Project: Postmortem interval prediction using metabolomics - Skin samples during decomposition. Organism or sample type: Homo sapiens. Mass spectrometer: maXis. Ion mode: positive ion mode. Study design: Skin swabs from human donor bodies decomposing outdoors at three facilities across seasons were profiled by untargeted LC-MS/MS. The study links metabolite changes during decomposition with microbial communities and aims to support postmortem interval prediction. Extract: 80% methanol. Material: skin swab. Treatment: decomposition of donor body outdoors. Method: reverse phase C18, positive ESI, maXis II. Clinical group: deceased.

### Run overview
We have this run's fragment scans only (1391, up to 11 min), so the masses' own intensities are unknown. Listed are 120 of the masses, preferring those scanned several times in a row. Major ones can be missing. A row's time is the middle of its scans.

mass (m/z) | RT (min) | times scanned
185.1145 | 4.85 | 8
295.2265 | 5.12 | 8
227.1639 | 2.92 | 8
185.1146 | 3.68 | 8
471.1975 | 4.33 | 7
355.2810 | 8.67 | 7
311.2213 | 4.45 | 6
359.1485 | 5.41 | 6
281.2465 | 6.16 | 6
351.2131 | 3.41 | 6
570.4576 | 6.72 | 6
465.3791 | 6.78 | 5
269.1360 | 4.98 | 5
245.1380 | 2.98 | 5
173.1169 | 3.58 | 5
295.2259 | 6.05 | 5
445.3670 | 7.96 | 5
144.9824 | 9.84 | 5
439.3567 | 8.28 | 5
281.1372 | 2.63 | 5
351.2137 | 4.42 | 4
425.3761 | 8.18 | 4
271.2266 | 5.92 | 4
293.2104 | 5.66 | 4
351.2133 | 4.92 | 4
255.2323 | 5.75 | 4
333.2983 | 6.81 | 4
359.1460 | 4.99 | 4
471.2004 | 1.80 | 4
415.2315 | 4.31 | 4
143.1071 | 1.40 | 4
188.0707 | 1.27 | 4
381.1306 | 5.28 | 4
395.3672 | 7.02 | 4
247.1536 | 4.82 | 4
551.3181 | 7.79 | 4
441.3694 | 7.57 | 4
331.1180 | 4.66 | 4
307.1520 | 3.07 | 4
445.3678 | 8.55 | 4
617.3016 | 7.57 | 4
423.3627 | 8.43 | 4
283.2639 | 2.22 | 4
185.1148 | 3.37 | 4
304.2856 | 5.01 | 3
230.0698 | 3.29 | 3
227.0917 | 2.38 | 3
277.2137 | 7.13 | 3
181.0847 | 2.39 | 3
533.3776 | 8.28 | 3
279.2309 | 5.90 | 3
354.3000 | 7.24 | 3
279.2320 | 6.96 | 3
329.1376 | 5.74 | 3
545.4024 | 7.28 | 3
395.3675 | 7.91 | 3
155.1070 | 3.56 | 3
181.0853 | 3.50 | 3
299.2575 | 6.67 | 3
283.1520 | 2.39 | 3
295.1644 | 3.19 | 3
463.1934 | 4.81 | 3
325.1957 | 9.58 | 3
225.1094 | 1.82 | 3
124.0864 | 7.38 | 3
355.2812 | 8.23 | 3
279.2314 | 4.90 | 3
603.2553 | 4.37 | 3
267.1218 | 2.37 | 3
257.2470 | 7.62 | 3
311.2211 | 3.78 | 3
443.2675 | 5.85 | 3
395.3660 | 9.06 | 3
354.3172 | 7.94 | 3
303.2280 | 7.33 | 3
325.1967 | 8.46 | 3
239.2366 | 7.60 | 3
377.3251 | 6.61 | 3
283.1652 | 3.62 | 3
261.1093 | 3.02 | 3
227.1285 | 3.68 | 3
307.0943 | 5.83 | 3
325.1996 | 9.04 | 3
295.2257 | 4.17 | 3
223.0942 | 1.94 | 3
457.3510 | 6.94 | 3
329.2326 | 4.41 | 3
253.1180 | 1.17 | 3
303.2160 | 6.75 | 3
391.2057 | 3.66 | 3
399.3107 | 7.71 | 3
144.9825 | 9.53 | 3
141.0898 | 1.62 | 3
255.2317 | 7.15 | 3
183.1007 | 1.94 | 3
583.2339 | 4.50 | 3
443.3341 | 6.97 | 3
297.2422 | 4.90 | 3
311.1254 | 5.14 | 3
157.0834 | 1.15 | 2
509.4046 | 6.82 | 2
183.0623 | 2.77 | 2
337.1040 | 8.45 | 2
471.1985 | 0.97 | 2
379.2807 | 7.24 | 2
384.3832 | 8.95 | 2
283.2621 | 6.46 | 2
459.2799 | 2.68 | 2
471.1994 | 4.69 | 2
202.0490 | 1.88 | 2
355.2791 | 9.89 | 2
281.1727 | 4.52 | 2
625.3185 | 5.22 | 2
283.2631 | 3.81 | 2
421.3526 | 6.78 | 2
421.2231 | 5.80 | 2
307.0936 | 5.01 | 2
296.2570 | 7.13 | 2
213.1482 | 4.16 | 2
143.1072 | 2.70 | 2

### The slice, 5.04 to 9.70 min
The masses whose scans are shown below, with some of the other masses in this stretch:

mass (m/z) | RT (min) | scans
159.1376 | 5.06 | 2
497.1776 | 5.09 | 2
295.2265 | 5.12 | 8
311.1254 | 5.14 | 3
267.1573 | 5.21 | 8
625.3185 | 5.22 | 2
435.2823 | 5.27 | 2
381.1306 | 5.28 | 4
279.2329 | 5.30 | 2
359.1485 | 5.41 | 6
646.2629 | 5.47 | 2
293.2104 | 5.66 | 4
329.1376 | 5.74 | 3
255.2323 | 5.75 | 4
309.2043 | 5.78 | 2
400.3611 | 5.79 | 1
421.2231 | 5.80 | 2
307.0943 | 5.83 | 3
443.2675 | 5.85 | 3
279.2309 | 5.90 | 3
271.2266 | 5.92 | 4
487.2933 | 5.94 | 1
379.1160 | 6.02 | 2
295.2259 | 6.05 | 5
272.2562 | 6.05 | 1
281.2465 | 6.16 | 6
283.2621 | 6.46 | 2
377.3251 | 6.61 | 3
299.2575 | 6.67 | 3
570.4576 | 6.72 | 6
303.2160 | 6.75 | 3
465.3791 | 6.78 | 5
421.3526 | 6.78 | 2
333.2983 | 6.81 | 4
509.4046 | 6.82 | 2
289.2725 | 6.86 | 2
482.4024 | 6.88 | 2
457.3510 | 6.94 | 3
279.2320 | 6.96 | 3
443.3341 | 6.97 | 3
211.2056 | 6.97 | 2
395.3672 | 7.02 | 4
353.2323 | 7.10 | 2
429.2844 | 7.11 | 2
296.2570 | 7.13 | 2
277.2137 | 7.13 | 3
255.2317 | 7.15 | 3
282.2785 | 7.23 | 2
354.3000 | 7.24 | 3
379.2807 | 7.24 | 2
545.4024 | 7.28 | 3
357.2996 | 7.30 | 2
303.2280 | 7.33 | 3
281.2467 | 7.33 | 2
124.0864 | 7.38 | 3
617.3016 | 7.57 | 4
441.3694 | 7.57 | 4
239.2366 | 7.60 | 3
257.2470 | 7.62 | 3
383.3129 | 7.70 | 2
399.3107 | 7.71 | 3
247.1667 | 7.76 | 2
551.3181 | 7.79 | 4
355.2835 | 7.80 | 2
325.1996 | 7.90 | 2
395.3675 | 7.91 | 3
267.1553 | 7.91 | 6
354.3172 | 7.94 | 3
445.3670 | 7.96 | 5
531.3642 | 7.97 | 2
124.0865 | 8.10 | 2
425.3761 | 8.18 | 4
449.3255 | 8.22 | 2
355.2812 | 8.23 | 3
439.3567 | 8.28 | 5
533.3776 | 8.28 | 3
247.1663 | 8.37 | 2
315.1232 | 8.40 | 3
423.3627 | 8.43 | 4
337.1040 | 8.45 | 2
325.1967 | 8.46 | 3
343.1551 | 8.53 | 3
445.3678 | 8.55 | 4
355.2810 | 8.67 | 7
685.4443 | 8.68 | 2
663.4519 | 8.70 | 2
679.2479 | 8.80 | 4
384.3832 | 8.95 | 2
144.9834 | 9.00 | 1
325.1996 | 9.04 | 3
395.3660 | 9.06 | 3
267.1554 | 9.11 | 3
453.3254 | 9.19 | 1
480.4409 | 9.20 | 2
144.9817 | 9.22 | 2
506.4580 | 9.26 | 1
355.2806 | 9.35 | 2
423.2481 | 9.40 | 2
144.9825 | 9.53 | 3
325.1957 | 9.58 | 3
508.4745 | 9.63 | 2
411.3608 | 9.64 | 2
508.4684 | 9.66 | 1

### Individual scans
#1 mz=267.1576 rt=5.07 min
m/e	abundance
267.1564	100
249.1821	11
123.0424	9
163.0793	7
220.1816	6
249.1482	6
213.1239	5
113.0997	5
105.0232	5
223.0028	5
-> Tentative composition C15H23O4+. This scan alone may not settle the call.

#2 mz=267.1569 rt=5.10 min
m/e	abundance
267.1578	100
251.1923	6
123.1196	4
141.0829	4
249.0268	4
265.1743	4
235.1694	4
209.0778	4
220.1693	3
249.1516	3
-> Tentative composition C15H23O4+. This scan alone may not settle the call.

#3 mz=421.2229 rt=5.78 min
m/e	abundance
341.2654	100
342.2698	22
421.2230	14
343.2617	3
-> Tentatively 2-[2-(2-dodecoxyethoxy)ethoxy]ethyl hydrogen sulfate, CCCCCCCCCCCCOCCOCCOCCOS(=O)(=O)O or a related isomer (C18H38O7S, [M+Na]+). Confidence 0.53.
Fragment ions:
- 341.2654: C18H38NaO4+ (SO3 lost)
- 421.2230: precursor

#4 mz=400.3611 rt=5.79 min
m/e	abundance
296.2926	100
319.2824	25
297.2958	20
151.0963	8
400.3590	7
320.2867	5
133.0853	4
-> Tentative composition C23H47N2O3+. What was isolated is the M+1 isotope of that ion. Confidence 0.61.

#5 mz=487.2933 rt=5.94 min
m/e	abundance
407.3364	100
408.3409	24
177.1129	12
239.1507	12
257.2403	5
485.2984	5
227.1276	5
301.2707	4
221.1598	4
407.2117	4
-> [M+H]+ of C22H46O9S; probably C12-alkyl-5-ethoxy-sulfate, CCCCCCCCCCCCOCCOCCOCCOCCOCCOS(=O)(=O)O or a near isomer. Confidence 0.71. Likely class: Organic sulfuric acids and derivatives.
Fragment ions:
- 177.1129: C8H17O4+
- 227.1276: C12H19O4+
- 239.1507: C10H23O6+
- 301.2707: C18H37O3+
- 407.2117: C19H35O7S+
- 407.3364: C22H47O6+ (SO3 lost)

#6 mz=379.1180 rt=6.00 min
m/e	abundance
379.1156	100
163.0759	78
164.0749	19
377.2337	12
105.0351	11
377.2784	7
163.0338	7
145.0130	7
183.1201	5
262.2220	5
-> Ion C20H20NaO6+, likely [M+Na]+ of C20H20O6; structure open. Confidence 0.74. Likely class: Benzene and substituted derivatives. This scan alone may not settle the call.
Fragment ions:
- 105.0351: C7H5O+
- 145.0130: C5H5O5+
- 163.0759: C10H11O2+
- 379.1156: precursor

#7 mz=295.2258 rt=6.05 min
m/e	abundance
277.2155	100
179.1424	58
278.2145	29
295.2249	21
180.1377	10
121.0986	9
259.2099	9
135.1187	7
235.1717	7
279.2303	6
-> Ion C18H31O3+, likely [M+H]+ of C18H30O3; structure open. Confidence 0.96. Likely class: Fatty Acyls.
Fragment ions:
- 179.1424: C12H19O+
- 235.1717: C15H23O2+ (C3H8O lost)
- 277.2155: C18H29O2+ (H2O lost)
- 295.2249: precursor

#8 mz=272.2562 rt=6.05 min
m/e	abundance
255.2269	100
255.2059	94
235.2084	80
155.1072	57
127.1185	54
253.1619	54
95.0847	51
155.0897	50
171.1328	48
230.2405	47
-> Tentative composition C16H34NO2+. This scan alone may not settle the call.

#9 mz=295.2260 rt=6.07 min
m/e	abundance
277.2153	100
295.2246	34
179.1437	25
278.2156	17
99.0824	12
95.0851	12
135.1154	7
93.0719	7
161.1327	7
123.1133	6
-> Ion C18H31O3+, likely [M+H]+ of C18H30O3; structure open. Confidence 0.92.
Fragment ions:
- 95.0851: C7H11+
- 135.1154: C10H15+
- 161.1327: C12H17+
- 179.1437: C12H19O+
- 277.2153: C18H29O2+ (H2O lost)
- 295.2246: precursor

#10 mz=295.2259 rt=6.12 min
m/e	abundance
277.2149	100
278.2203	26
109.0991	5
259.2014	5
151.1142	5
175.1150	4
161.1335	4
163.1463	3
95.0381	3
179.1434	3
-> Ion C18H31O3+, likely [M+H]+ of C18H30O3; structure open. Confidence 0.96.
Fragment ions:
- 277.2149: C18H29O2+ (H2O lost)

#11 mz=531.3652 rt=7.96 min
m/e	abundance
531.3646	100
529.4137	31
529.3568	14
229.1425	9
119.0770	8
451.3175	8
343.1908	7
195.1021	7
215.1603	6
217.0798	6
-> Tentative composition C30H52NaO6+. This ion alone may not settle the call.

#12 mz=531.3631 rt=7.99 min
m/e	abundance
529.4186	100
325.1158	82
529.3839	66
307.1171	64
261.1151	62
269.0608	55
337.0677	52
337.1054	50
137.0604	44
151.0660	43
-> Tentative composition C30H52NaO6+. This ion alone may not settle the call.

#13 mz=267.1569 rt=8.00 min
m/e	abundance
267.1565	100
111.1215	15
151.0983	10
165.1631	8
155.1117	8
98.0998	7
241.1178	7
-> Tentative composition C15H23O4+. This scan alone may not settle the call.

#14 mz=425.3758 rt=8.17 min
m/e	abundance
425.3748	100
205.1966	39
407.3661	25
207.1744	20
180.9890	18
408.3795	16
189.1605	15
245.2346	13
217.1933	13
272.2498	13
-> Tentative composition C30H49O+.

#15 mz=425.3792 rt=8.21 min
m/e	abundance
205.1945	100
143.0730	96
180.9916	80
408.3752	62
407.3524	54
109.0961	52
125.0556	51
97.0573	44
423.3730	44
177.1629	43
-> Composition C30H49O+; not identified further. This scan alone may not settle the call. Some main peaks are unassigned, so the spectrum may be mixed.

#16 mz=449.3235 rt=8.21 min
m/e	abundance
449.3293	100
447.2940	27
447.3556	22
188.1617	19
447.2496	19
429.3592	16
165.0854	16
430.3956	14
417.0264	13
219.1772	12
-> Composition C25H46NaO5+; not identified further. This ion alone may not settle the call. Some main peaks are unassigned, so the spectrum may be mixed.

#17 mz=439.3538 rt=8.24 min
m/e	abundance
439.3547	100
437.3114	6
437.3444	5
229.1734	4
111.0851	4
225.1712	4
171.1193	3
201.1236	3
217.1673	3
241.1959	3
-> Tentative composition C30H47O2+. This scan alone may not settle the call.

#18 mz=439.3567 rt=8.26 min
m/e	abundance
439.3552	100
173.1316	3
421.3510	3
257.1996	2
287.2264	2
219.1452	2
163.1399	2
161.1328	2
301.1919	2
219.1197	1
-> Tentative composition C30H47O2+.

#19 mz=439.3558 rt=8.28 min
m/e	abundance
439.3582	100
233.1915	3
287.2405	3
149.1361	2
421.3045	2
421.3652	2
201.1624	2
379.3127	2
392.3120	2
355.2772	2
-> Tentative composition C30H47O2+.

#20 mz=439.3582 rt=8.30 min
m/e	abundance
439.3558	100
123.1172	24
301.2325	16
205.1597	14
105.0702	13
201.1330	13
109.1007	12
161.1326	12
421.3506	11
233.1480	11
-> Tentative composition C30H47O2+.

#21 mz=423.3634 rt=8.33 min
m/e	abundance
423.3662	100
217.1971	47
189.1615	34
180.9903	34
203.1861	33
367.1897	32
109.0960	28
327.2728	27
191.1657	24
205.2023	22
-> Tentative composition C30H47O+. This scan alone may not settle the call. Some main peaks are unassigned, so the spectrum may be mixed.

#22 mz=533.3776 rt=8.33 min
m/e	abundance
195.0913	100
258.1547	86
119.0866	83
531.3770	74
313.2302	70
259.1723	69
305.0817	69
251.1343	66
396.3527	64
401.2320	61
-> Tentative composition C30H54NaO6+. This ion alone may not settle the call.

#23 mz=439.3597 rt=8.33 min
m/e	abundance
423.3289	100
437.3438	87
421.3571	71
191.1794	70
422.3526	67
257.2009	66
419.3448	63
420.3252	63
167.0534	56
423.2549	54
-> Tentative composition C30H47O2+. This scan alone may not settle the call.

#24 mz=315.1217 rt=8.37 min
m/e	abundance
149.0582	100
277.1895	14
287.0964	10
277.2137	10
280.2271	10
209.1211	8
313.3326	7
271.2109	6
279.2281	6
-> Likely Diethylene glycol dibenzoate, O=C(OCCOCCOC(=O)c1ccccc1)c1ccccc1 (C18H18O5, [M+H]+). This scan alone may not settle the call. Confidence 0.76.
Structure candidates for C18H18O5 [M+H]+, most likely first:
- Diethylene glycol dibenzoate, O=C(OCCOCCOC(=O)c1ccccc1)c1ccccc1 0.76
- something else 0.24
Fragment ions:
- 149.0582: C9H9O2+ (*CCOC(=O)c1ccccc1)

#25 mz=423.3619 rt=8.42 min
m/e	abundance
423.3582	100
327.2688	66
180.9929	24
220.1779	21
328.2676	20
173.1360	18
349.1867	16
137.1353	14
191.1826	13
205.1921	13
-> Tentative composition C30H47O+.

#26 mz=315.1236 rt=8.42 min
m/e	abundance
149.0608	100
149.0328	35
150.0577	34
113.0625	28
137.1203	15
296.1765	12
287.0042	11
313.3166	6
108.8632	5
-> Tentative composition C18H19O5+. This scan alone may not settle the call. Some main peaks are unassigned, so the spectrum may be mixed.

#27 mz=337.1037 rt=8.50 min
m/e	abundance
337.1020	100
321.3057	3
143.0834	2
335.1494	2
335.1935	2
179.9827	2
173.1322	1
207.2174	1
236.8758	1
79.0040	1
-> Composition C18H18NaO5+; not identified further. This ion alone may not settle the call.

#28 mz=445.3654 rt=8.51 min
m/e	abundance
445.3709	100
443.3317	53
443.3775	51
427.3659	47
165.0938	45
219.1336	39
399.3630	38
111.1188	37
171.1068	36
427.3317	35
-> Tentative composition C29H49O3+. This scan alone may not settle the call. Some main peaks are unassigned, so the spectrum may be mixed.

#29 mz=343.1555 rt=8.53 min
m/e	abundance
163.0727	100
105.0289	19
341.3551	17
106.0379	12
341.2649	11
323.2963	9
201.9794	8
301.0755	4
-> Tentative composition C20H23O5+. This scan alone may not settle the call. Some main peaks are unassigned, so the spectrum may be mixed.

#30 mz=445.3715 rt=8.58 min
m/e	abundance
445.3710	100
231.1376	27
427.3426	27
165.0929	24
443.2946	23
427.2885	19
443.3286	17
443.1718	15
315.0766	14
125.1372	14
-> Tentative composition C29H49O3+. This scan alone may not settle the call.

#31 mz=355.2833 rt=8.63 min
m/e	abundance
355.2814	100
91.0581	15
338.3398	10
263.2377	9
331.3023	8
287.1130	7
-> Tentative composition C21H39O4+.

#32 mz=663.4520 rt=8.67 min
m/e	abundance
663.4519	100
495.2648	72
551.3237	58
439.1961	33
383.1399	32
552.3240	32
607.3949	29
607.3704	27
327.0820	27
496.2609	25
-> Ion C42H64O4P+, likely [M+H]+ of C42H63O4P; structure open.

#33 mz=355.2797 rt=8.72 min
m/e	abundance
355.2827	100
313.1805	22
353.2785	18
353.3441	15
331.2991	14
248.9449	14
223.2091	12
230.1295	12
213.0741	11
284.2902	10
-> Tentative composition C21H39O4+. This scan alone may not settle the call.

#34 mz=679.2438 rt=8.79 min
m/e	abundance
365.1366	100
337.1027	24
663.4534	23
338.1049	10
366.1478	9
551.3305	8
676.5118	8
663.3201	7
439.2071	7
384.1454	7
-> Tentative composition C35H35N8O5S+. Confidence 0.60.
Structure candidates for C35H34N8O5S [M+H]+, most likely first:
- [C-]#[N+]C(=Cc1cc2c(s1)-c1ccc(N(C)CCOC(=O)NCc3ccc(COc4nc(N)nc5nc[nH]c45)cc3)cc1C2(C)C)C(=O)OC 0.20
- COC(=O)C(C#N)=Cc1cc2c(s1)-c1ccc(N(C)CCOC(=O)NCc3ccc(COc4nc(N)nc5nc[nH]c45)cc3)cc1C2(C)C 0.12
- something else 0.68

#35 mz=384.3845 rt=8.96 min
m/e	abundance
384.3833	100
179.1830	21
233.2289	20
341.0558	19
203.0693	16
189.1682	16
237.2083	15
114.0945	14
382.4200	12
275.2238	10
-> Tentative composition C24H50NO2+. This scan alone may not settle the call.

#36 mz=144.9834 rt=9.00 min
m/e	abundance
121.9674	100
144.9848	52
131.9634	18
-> Tentative composition C5H2N2NaS+. This scan alone may not settle the call.

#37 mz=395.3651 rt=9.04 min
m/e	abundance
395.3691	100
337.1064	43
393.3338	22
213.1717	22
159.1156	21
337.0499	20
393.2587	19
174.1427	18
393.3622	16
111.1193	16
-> Tentative composition C29H47+. This scan alone may not settle the call. Some main peaks are unassigned, so the spectrum may be mixed.

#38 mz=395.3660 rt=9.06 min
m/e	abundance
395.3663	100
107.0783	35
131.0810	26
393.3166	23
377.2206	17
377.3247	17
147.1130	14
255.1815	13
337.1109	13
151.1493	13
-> Tentative composition C29H47+. This scan alone may not settle the call. Some main peaks are unassigned, so the spectrum may be mixed.

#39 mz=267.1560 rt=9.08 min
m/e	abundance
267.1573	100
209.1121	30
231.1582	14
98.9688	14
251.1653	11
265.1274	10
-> Tentative composition C15H23O4+. This scan alone may not settle the call.

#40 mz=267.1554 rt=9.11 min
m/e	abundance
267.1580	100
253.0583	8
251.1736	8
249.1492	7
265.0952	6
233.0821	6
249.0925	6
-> Tentative composition C15H23O4+. This scan alone may not settle the call.

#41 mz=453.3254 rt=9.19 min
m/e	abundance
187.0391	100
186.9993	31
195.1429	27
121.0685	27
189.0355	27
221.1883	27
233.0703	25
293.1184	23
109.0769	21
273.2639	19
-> Precursor loses C6H12O6 to 273.2639. By mass alone: 109.0769 C6H9N2+. No confident formula. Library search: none.

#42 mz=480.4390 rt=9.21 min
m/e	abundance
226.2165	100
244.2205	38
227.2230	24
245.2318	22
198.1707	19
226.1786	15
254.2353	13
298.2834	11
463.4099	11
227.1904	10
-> Tentative formulas, best first: C30H58NO3+ 0.68. Under C30H58NO3+: fragment formulas: 463.4099 C30H55O3+, 226.2165 C14H28NO+, 226.1786 C13H24NO2+. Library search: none.

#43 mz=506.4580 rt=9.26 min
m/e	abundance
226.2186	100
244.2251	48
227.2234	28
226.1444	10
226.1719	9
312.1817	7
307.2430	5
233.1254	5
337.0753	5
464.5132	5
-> Tentative formulas, best first: C32H60NO3+ 0.57. Under C32H60NO3+: assigned ions: 244.2251 C14H30NO2+, 226.2186 C14H28NO+, 226.1444 C12H20NO3+. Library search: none.

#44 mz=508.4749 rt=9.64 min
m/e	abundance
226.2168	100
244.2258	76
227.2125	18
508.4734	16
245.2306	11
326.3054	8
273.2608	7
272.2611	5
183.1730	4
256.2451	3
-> Ion C32H62NO3+, likely [M+H]+ of C32H61NO3; structure open. Confidence 0.81.
Structure candidates for C32H61NO3 [M+H]+, most likely first:
- CCCCCCCCC=CCCCCCCCC(=O)OCCNC(=O)CCCCCCCCCCC (in silico) 0.11
- something else 0.89
Fragment ions:
- 226.2168: C14H28NO+
- 244.2258: C14H30NO2+
- 272.2611: C16H34NO2+
- 273.2608: C20H33+
- 326.3054: C20H40NO2+
- 508.4734: precursor

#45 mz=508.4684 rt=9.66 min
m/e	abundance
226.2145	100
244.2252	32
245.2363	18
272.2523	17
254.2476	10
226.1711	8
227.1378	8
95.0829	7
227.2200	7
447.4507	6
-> Ion C32H62NO3+, likely [M+H]+ of C32H61NO3; structure open. This scan alone may not settle the call. Confidence 0.80.
Structure candidates for C32H61NO3 [M+H]+, most likely first:
- CCCCCCCCC=CCCCCCCCC(=O)OCCNC(=O)CCCCCCCCCCC (in silico) 0.10
- something else 0.90
Fragment ions:
- 226.2145: C14H28NO+
- 244.2252: C14H30NO2+
- 254.2476: C16H32NO+

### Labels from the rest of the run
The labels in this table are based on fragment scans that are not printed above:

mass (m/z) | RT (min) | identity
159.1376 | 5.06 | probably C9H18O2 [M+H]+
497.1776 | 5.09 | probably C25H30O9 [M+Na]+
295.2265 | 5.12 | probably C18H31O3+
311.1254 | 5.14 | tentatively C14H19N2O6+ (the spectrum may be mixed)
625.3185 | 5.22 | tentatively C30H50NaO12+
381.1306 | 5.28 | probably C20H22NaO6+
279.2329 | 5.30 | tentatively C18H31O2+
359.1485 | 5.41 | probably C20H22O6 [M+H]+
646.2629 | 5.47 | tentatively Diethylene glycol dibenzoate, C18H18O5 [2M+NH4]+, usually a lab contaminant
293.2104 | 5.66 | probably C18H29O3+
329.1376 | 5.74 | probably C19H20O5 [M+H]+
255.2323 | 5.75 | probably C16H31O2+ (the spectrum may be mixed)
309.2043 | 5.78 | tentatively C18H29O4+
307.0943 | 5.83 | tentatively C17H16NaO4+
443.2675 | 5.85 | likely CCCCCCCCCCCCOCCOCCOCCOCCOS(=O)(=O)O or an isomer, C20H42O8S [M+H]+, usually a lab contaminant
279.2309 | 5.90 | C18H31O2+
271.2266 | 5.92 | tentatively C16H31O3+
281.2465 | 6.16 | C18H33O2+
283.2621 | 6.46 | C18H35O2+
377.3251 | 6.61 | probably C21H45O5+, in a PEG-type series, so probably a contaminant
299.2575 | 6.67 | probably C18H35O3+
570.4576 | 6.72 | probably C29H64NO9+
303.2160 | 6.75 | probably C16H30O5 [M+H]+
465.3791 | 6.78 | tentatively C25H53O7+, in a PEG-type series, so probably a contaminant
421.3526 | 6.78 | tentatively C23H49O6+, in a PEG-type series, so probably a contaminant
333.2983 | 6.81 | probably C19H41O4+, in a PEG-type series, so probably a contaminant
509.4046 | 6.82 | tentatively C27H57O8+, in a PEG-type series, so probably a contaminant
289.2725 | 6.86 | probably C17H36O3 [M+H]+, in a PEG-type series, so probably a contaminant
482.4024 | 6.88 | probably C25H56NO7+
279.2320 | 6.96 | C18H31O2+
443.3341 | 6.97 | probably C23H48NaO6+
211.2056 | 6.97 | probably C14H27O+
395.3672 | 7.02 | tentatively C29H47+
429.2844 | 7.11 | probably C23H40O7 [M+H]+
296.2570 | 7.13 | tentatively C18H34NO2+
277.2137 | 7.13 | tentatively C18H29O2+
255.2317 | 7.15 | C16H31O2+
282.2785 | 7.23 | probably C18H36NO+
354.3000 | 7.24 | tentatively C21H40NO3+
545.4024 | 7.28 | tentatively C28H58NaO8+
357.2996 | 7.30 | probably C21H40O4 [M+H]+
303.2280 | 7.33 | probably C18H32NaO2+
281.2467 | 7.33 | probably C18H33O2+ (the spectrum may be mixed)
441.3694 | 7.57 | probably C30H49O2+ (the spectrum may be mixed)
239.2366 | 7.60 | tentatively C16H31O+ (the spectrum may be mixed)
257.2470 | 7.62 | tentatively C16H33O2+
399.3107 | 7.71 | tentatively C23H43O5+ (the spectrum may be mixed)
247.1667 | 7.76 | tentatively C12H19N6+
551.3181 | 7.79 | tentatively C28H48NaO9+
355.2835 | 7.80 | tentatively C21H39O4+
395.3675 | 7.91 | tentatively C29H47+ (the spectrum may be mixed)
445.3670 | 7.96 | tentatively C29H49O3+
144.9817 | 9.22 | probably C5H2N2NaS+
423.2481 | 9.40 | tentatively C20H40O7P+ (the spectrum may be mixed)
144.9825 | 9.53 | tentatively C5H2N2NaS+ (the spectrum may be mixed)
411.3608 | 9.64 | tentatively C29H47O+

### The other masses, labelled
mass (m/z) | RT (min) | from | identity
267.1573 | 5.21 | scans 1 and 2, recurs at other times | tentatively C15H23O4+ (perhaps background, or a peak's tail)
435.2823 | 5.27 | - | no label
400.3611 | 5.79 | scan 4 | perhaps an isotope peak of C23H47N2O3+
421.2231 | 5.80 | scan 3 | tentatively 2-[2-(2-dodecoxyethoxy)ethoxy]ethyl hydrogen sulfate or an isomer, C18H38O7S [M+Na]+, usually a lab contaminant
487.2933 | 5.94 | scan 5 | likely C12-alkyl-5-ethoxy-sulfate or an isomer, C22H46O9S [M+H]+, usually a lab contaminant
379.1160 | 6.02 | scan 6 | probably C20H20O6 [M+Na]+
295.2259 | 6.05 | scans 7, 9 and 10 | probably C18H30O3 [M+H]+
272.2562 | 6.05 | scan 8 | tentatively C16H34NO2+
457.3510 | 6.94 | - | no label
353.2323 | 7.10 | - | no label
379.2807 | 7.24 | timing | probably [M+Na]+ of the molecule that gives 357.2996 (C21H40O4)
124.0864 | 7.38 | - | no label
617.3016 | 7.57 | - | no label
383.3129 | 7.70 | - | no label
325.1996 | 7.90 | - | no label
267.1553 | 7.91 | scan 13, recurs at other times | tentatively C15H23O4+ (perhaps background, or a peak's tail)
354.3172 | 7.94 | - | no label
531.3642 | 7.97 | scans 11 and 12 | tentatively C30H52NaO6+
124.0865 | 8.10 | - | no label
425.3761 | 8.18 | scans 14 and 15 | tentatively C30H49O+
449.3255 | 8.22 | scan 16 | probably C25H46NaO5+ (the spectrum may be mixed)
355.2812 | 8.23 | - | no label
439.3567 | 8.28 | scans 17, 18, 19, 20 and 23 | tentatively C30H47O2+
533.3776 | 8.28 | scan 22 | tentatively C30H54NaO6+
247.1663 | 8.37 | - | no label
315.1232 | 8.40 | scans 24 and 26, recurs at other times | likely Diethylene glycol dibenzoate, C18H18O5 [M+H]+, usually a lab contaminant (perhaps background, or a peak's tail)
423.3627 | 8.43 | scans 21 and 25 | tentatively C30H47O+ (the spectrum may be mixed)
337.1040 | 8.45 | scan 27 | probably C18H18NaO5+
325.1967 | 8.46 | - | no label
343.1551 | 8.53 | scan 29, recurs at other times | tentatively C20H23O5+ (the spectrum may be mixed) (perhaps background, or a peak's tail)
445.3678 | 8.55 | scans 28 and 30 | tentatively C29H49O3+ (the spectrum may be mixed)
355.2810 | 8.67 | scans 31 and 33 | tentatively C21H39O4+
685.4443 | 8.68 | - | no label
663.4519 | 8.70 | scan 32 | probably C42H63O4P [M+H]+
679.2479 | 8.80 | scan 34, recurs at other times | tentatively C35H35N8O5S+ (perhaps background, or a peak's tail)
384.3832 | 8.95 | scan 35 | tentatively C24H50NO2+
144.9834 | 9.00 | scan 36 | tentatively C5H2N2NaS+
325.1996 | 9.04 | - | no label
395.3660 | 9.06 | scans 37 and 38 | tentatively C29H47+ (the spectrum may be mixed)
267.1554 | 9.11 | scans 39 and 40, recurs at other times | tentatively C15H23O4+ (perhaps background, or a peak's tail)
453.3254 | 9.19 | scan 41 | no label
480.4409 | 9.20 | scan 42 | no label
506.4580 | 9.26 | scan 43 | no label
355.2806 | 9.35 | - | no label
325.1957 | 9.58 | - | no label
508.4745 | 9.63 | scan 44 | probably C32H61NO3 [M+H]+
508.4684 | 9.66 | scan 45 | probably C32H61NO3 [M+H]+

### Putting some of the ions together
- At 7.30 min, 2 masses probably come from one molecule, C21H40O4: 357.2996 [M+H]+ and 379.2807 [M+Na]+.